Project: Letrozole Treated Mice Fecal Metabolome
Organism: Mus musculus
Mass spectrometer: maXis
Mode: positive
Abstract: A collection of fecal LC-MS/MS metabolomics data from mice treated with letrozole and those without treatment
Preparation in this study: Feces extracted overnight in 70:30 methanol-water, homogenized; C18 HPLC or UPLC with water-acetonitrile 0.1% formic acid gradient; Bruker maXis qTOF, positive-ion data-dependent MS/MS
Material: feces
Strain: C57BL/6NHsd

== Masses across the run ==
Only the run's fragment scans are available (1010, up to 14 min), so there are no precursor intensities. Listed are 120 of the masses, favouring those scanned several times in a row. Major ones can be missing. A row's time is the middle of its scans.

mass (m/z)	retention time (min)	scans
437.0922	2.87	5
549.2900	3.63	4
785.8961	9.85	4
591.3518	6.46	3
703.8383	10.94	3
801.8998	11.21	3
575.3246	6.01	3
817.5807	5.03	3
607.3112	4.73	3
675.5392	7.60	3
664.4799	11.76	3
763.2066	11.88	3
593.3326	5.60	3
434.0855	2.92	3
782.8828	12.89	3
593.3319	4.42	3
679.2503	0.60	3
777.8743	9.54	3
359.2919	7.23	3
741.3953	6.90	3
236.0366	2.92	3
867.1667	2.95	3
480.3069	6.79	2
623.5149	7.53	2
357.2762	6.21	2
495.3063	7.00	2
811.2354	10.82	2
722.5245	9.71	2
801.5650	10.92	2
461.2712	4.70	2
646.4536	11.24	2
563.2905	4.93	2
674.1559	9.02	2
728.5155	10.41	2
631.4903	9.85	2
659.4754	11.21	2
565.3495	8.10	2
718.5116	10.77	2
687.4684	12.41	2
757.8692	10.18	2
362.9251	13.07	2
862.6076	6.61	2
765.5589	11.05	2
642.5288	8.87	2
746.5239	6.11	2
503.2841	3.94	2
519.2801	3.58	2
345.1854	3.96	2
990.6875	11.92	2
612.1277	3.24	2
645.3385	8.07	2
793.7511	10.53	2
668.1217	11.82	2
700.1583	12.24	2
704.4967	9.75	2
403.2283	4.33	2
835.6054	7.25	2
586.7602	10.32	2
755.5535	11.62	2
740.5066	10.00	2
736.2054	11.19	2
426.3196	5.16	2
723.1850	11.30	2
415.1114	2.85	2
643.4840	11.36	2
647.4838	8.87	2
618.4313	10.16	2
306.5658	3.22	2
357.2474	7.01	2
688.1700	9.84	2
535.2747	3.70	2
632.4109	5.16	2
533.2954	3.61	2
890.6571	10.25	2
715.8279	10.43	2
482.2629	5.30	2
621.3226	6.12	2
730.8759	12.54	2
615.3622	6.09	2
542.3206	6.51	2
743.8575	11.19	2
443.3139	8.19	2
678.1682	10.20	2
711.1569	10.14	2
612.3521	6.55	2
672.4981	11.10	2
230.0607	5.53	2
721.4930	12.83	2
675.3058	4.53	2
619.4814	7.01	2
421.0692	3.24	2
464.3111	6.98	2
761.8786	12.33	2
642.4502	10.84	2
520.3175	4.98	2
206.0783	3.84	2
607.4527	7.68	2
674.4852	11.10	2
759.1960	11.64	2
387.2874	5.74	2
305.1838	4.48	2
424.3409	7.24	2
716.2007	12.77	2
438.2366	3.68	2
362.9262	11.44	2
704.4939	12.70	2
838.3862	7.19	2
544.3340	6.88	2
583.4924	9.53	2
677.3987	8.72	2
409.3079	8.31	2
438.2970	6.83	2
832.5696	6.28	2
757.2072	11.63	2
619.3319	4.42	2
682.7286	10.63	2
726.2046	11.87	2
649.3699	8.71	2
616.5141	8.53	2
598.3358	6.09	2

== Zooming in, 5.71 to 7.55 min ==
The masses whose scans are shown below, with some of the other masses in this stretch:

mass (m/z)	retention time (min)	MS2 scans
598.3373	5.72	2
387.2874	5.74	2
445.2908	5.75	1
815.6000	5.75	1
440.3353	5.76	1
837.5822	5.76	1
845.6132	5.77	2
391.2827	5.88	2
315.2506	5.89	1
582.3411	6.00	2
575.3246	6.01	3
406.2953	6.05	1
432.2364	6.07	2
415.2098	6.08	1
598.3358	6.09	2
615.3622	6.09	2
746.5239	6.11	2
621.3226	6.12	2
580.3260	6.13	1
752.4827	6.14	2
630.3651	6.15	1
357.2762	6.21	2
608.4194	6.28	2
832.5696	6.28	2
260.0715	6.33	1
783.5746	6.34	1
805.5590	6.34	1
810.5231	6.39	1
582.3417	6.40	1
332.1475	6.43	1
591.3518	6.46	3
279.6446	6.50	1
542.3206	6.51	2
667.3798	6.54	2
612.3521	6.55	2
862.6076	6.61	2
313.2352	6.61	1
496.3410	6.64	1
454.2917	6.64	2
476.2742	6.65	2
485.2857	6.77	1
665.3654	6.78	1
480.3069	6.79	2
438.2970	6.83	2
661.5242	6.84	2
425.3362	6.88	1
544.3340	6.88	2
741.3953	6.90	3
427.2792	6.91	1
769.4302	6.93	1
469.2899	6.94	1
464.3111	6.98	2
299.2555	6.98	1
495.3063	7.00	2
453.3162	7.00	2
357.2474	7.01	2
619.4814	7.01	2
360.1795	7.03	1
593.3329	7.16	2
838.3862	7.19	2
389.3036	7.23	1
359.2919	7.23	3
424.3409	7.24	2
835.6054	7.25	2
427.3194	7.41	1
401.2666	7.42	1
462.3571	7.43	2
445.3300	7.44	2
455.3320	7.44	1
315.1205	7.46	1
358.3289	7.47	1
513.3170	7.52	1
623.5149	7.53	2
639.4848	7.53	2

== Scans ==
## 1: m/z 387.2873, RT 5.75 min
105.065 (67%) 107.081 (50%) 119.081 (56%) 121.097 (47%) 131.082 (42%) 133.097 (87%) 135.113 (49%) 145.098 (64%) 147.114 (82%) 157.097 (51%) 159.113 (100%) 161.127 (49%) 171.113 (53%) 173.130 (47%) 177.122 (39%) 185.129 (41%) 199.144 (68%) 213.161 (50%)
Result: The ion is C25H39O3+. This scan alone may not settle the call. Much of the strong signal is not assigned to this ion.

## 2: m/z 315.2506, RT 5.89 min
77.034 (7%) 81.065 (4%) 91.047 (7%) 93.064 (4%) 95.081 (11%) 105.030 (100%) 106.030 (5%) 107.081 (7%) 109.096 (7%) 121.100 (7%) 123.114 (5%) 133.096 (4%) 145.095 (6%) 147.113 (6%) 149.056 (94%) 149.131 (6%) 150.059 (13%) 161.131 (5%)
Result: No confident formula. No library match.

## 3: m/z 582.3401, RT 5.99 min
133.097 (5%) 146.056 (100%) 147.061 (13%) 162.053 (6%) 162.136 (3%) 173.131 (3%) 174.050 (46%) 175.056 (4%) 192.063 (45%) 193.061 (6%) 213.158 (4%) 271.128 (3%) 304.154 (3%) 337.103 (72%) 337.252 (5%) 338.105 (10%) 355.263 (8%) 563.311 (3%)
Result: Ion formula probably C34H48NO7+.
Fragment ions:
- 162.053 C9H8NO2+
- 192.063 C10H10NO3+
- 193.061 C14H9O+
- 337.103 C20H17O5+

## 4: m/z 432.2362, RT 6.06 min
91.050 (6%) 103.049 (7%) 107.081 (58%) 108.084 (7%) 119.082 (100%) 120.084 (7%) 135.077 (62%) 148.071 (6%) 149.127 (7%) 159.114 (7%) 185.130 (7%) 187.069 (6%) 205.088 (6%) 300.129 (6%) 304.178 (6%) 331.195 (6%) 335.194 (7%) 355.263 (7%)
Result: Ion formula probably C24H34NO6+. This scan alone may not settle the call. Much of the strong signal is not assigned to this ion.

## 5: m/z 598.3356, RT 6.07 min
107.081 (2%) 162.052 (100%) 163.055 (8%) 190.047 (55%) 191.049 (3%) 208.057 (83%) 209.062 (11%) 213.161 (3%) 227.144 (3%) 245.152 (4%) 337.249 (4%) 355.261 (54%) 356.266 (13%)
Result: No confident formula. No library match. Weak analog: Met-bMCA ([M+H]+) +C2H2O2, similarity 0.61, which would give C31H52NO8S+.

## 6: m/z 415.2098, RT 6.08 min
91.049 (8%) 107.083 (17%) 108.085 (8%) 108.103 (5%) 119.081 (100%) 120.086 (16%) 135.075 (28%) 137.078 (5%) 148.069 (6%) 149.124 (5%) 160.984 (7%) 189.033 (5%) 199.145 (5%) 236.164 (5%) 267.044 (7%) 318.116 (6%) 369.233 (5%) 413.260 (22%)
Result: Likely formula C24H30O6 ([M+H]+, ion C24H31O6+). Much of the strong signal is not assigned to this ion.

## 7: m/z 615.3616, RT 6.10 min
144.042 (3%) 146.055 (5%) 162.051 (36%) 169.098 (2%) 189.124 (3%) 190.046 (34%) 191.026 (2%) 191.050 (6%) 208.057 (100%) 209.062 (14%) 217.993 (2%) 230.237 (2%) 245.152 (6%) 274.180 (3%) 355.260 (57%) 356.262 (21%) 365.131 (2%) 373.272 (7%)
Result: Ion formula probably C34H51N2O8+. Likely class: Steroids and steroid derivatives.
Fragment ions:
- 208.057 C10H10NO4+
- 245.152 C16H21O2+
- 355.260 C24H35O2+

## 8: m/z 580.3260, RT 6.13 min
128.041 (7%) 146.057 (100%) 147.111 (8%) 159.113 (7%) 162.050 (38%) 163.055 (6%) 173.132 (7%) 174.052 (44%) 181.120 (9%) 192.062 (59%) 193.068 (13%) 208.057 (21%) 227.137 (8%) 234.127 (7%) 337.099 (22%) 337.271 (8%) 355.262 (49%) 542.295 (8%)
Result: Small ions: 173.132 C13H17+, 147.111 C6H15N2O2+. No confident formula. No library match.

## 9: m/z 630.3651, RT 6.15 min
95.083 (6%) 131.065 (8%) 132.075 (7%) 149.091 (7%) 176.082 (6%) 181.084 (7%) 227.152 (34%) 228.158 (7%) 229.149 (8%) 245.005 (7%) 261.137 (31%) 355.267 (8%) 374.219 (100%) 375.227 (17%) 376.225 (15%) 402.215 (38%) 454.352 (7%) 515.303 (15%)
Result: No confident formula. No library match.

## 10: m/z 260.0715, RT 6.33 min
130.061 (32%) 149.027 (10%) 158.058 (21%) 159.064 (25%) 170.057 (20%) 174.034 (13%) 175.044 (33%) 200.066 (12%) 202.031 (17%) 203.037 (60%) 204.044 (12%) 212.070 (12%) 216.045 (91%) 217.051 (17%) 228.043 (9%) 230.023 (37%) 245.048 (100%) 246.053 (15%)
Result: Likely formula C14H13NO2S ([M+H]+, ion C14H14NO2S+).
Fragment ions:
- 149.027 C8H7NS+•
- 158.058 C10H8NO+ (C4H6OS lost)
- 170.057 C11H8NO+ (C3H6OS lost)
- 175.044 C10H9NS+•
- 202.031 C11H8NOS+ (C3H6O lost)
- 203.037 C11H9NOS+•
- 212.070 C13H10NO2+ (CH4S lost)
- 216.045 C12H10NOS+ (C2H4O lost)
- 230.023 C12H8NO2S+ (C2H6 lost)
- 245.048 C13H11NO2S+•

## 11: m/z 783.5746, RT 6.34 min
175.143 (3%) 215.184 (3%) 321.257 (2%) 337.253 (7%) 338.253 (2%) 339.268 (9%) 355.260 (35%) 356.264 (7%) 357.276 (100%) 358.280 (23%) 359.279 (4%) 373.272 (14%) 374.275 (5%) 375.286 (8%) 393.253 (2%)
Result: Tentatively CC(CCC(=O)O)C1CCC2C3C(O)CC4CC(OC(=O)CCC(C)C5CCC6C7C(O)CC8CC(O)CCC8(C)C7CC(O)C56C)CCC4(C)C3CCC12C or a related isomer (C48H78O8, [M+H]+).
Fragment ions:
- 337.253 C17H37O6+
- 355.260 C24H35O2+
- 357.276 C24H37O2+
- 373.272 C24H37O3+
- 375.286 C24H39O3+
Candidates for C48H78O8 [M+H]+, with the chance of each:
- CC(CCC(=O)O)C1CCC2C3C(O)CC4CC(OC(=O)CCC(C)C5CCC6C7C(O)CC8CC(O)CCC8(C)C7CC(O)C56C)CCC4(C)C3CCC12C: 34%
- CC(CCC(=O)OC1CCC2(C)C(C1)CC(O)C1C2CC(O)C2(C)C(C(C)CCC(=O)O)CCC12)C1CCC2C3CCC4CC(O)CCC4(C)C3CC(O)C12C: 10%
- CC(CCC(=O)OC1CCC2(C)C(C1)CC(O)C1C2CC(O)C2(C)C(C(C)CCC(=O)O)CCC12)C1CCC2C3C(O)CC4CC(O)CCC4(C)C3CCC12C: 7%
- none of these: 49%

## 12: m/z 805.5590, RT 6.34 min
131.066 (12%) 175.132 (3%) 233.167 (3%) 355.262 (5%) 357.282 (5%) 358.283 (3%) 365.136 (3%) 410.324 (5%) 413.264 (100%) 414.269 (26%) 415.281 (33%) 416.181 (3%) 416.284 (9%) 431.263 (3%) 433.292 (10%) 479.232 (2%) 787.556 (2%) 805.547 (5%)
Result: Elutes with scan 11, and together they fit one molecule, C48H78O8, as [M+H]+ there and [M+Na]+ here. Tentatively CC(CCC(=O)O)C1CCC2C3C(O)CC4CC(OC(=O)CCC(C)C5CCC6C7C(O)CC8CC(O)CCC8(C)C7CC(O)C56C)CCC4(C)C3CCC12C or a related isomer (C48H78O8, [M+Na]+). Another ion of the same compound would help confirm this.
Fragment ions:
- 415.281 C26H39O4+
- 433.292 C26H41O5+
- 805.547 C48H78NaO8+ precursor

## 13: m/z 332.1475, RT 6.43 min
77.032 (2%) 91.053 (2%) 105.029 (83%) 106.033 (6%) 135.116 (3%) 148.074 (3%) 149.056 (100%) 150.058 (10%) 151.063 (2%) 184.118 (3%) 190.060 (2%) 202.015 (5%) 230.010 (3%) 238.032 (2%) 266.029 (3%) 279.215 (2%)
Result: Ion formula probably C18H22NO5+. Another ion of the same compound would help confirm this. Much of the strong signal is not assigned to this ion.

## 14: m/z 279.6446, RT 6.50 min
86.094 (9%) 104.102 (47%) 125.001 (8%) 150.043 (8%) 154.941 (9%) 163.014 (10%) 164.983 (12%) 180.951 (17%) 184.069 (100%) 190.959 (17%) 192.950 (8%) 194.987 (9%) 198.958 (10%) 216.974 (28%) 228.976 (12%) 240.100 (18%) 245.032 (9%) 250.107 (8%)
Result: No confident formula. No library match.

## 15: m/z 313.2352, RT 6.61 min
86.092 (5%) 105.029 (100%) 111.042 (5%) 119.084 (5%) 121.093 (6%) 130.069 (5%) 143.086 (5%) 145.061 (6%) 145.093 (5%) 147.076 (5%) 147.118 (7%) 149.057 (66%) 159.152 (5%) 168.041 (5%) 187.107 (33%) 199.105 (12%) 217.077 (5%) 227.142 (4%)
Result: Ion formula probably C18H33O4+. This spectrum alone may not be enough to confirm it. Much of the strong signal is not assigned to this ion.

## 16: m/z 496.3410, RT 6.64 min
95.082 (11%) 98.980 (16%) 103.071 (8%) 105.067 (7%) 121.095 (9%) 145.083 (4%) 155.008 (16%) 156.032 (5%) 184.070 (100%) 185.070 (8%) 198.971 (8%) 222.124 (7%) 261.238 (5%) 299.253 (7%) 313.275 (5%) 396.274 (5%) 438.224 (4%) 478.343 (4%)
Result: Ion formula probably C24H51NO7P+.
Fragment ions:
- 155.008 C3H8O5P+
- 184.070 C5H15NO4P+
- 261.238 C15H33O3+
- 299.253 C18H35O3+ (C6H16NO4P lost)

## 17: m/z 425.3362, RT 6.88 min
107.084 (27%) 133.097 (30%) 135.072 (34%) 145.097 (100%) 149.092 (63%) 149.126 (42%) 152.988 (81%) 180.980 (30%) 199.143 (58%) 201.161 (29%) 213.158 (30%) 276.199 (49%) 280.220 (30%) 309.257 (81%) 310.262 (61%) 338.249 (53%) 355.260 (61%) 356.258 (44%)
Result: Small ions: 149.126 C6H17N2O2+, 107.084 C8H11+. No confident formula. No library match.

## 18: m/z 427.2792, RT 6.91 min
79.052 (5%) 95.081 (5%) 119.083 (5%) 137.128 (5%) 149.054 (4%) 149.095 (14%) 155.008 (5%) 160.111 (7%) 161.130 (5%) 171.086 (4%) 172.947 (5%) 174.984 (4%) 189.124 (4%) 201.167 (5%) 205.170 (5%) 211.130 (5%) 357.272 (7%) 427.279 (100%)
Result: Ion formula probably C25H40NaO4+. Another ion of the same compound would help confirm this.

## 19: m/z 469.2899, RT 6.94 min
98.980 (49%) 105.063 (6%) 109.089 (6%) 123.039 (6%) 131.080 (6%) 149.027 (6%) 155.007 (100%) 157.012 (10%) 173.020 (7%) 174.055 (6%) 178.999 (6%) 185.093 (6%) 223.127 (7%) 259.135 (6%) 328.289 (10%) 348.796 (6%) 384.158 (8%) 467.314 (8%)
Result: Small ions: 131.080 C5H11N2O2+. No confident formula. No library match.

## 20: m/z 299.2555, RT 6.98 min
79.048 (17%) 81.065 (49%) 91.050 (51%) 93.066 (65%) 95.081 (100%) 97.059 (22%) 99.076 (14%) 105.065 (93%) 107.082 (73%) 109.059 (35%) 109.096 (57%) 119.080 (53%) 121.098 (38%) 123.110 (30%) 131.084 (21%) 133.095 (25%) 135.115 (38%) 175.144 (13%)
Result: No confident formula. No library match.

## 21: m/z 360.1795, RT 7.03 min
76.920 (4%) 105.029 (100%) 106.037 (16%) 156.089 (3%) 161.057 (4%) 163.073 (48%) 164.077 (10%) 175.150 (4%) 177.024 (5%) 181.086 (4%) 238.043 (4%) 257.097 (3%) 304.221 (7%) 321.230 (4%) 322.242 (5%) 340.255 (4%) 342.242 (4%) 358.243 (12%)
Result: Ion formula probably C20H26NO5+. Much of the strong signal is not assigned to this ion.

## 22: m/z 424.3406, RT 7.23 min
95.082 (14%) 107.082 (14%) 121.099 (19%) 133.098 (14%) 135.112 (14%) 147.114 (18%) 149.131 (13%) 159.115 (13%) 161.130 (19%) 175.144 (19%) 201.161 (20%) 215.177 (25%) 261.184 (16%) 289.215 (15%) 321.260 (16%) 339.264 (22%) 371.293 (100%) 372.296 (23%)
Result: Likely Methyl Deoxycholate, COC(=O)CCC(C)C1CCC2C3CCC4CC(O)CCC4(C)C3CC(O)C12C or a close isomer (C25H42O4, [M+NH4]+). Likely class: Steroids and steroid derivatives.
Fragment ions:
- 149.131 C11H17+
- 159.115 C12H15+
- 161.130 C12H17+
- 201.161 C15H21+
- 215.177 C16H23+
- 339.264 C24H35O+
- 371.293 C25H39O2+ (2 H2O + NH3 lost)
Candidates for C25H42O4 [M+NH4]+, with the chance of each:
- Methyl Deoxycholate, COC(=O)CCC(C)C1CCC2C3CCC4CC(O)CCC4(C)C3CC(O)C12C: 37%
- COC(=O)CCC(C)C1CCC2C3C(O)CC4CC(O)CCC4(C)C3CCC12C: 8%
- COC(=O)CCC(C)C1CCC2C3CC(O)C4CC(O)CCC4(C)C3CCC12C: 4%
- COC(=O)CCC(C)C1CCC2C3CCC4CC(O)CCC4(C)C3C(O)CC12C: 3%
- none of these: 48%

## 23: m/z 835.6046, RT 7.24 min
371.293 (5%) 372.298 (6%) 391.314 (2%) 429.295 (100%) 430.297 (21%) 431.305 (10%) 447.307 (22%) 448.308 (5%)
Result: Appears at about the same time as scan 22, and the two masses fit one molecule, C25H42O4, as [M+NH4]+ there and [2M+Na]+ here. That would make the ion C50H84NaO8+.
Fragment ions:
- 447.307 C27H43O5+

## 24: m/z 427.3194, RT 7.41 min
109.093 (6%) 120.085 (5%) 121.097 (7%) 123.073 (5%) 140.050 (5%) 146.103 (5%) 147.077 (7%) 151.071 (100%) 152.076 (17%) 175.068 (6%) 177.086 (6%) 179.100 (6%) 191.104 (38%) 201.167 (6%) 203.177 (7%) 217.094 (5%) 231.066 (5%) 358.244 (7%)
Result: Ion formula probably C28H43O3+. This scan alone may not settle the call. Much of the strong signal is not assigned to this ion.

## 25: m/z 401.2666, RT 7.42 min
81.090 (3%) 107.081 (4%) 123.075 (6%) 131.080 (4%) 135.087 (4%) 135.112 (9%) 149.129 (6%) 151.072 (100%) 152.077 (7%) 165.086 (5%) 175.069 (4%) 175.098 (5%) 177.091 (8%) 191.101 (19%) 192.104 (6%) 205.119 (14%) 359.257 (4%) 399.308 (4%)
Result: The ion is C25H37O4+. This scan alone may not settle the call. Much of the strong signal is not assigned to this ion.

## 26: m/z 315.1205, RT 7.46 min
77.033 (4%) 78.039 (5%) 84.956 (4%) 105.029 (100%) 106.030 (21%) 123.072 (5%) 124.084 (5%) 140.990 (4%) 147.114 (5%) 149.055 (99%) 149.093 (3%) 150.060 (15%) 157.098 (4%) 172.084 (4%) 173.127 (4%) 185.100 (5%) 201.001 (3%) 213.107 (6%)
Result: The ion is C18H19O5+. This scan alone may not settle the call. Much of the strong signal is not assigned to this ion.

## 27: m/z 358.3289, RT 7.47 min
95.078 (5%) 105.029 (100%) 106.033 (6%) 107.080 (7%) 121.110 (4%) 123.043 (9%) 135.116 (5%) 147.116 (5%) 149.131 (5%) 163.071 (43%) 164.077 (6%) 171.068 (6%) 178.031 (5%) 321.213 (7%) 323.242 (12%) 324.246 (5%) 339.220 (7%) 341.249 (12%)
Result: Small ions: 149.131 C11H17+, 123.043 C7H7O2+, 107.080 C3H11N2O2+. No confident formula. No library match.

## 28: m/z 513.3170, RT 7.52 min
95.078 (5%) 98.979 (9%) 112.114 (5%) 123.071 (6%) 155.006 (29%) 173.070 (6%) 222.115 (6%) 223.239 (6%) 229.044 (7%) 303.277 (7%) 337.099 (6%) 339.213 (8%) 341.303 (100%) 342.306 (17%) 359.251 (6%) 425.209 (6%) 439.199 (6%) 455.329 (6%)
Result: A weak lead: LPG 18:0, C24H49O9P, [M+H]+.
Fragment ions:
- 223.239 C16H31+
- 229.044 C6H14O7P+
- 341.303 C21H41O3+ (C3H9O6P lost)

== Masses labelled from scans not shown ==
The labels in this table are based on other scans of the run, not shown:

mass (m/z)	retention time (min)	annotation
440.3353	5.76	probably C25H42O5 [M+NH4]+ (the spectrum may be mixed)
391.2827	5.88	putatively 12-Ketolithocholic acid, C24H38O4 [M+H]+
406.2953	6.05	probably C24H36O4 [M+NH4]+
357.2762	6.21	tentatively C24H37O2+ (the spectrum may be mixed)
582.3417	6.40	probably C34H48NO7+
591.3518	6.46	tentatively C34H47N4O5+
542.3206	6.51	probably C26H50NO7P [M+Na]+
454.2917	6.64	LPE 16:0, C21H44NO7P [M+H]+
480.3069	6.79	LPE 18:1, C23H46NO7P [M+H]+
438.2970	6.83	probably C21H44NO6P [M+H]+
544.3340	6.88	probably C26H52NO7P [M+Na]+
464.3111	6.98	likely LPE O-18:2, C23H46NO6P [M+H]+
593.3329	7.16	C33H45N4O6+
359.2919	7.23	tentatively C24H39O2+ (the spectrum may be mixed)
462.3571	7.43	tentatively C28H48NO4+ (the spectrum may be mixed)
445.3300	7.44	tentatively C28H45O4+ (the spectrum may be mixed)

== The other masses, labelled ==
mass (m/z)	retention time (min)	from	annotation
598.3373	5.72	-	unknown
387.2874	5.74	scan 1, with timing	probably [M+H-2H2O]+ of the molecule that gives 440.3353 (C25H42O5)
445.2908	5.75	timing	probably [M+Na]+ of the molecule that gives 440.3353 (C25H42O5)
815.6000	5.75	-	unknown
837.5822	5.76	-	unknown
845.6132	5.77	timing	probably [2M+H]+ of the molecule that gives 440.3353 (C25H42O5)
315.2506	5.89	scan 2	unknown
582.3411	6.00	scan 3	tentatively C34H48NO7+
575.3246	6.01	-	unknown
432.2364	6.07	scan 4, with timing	probably [M+NH4]+ of the molecule that gives 415.2098 (C24H30O6)
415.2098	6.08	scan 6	probably C24H30O6 [M+H]+ (the spectrum may be mixed)
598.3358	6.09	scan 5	unknown
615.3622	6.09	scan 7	tentatively C34H51N2O8+
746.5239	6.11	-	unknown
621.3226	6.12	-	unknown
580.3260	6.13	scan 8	unknown
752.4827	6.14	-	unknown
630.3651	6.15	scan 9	unknown
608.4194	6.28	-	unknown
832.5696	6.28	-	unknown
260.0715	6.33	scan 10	probably C14H13NO2S [M+H]+
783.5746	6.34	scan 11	tentatively CC(CCC(=O)O)C1CCC2C3C(O)CC4CC(OC(=O)CCC(C)C5CCC6C7C(O)CC8CC(O)CCC8(C)C7CC(O)C56C)CCC4(C)C3CCC12C or an isomer, C48H78O8 [M+H]+
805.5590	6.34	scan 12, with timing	probably [M+Na]+ of the molecule that gives 783.5746 (C48H78O8)
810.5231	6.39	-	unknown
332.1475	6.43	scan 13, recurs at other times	tentatively C18H22NO5+ (the spectrum may be mixed) (perhaps background, or a peak's tail)
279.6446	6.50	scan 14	unknown
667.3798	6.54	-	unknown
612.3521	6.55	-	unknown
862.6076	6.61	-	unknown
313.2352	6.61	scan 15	tentatively C18H33O4+ (the spectrum may be mixed)
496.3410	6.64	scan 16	tentatively C24H51NO7P+
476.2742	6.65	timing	probably [M+Na]+ of the molecule that gives 454.2917 (LPE 16:0)
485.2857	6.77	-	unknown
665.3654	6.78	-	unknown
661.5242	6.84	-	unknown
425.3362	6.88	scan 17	unknown
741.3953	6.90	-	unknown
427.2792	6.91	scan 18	tentatively C25H40NaO4+
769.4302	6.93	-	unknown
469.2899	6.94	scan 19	unknown
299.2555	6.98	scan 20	unknown
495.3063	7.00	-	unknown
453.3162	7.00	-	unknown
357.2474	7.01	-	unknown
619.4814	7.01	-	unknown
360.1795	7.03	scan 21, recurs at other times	tentatively C20H26NO5+ (the spectrum may be mixed) (perhaps background, or a peak's tail)
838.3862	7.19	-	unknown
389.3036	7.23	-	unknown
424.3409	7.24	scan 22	likely Methyl Deoxycholate or an isomer, C25H42O4 [M+NH4]+
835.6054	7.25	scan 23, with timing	probably [2M+Na]+ of the molecule that gives 424.3409 (likely Methyl Deoxycholate or an isomer)
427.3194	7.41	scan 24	tentatively C28H43O3+ (the spectrum may be mixed)
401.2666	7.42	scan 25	probably C25H37O4+ (the spectrum may be mixed)
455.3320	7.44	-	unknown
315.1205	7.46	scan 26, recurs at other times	probably C18H19O5+ (the spectrum may be mixed) (perhaps background, or a peak's tail)
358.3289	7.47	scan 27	unknown
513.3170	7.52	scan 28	tentatively LPG 18:0, C24H49O9P [M+H]+
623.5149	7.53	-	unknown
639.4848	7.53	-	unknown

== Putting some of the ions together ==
- At 5.76 min, 4 masses probably come from one molecule, C25H42O5: 440.3353 [M+NH4]+, 445.2908 [M+Na]+, 387.2874 [M+H-2H2O]+ and 845.6132 [2M+H]+.
- At 6.08 min, 2 masses probably come from one molecule, C24H30O6: 415.2098 [M+H]+ and 432.2364 [M+NH4]+.
- At 6.34 min, 2 masses probably come from one molecule, tentatively CC(CCC(=O)O)C1CCC2C3C(O)CC4CC(OC(=O)CCC(C)C5CCC6C7C(O)CC8CC(O)CCC8(C)C7CC(O)C56C)CCC4(C)C3CCC12C or an isomer (C48H78O8): 783.5746 [M+H]+ and 805.5590 [M+Na]+.
- At 6.64 min, 2 masses probably come from one molecule, LPE 16:0 (C21H44NO7P): 454.2917 [M+H]+ and 476.2742 [M+Na]+.
- At 7.24 min, 2 masses probably come from one molecule, likely Methyl Deoxycholate or an isomer (C25H42O4): 424.3409 [M+NH4]+ and 835.6054 [2M+Na]+.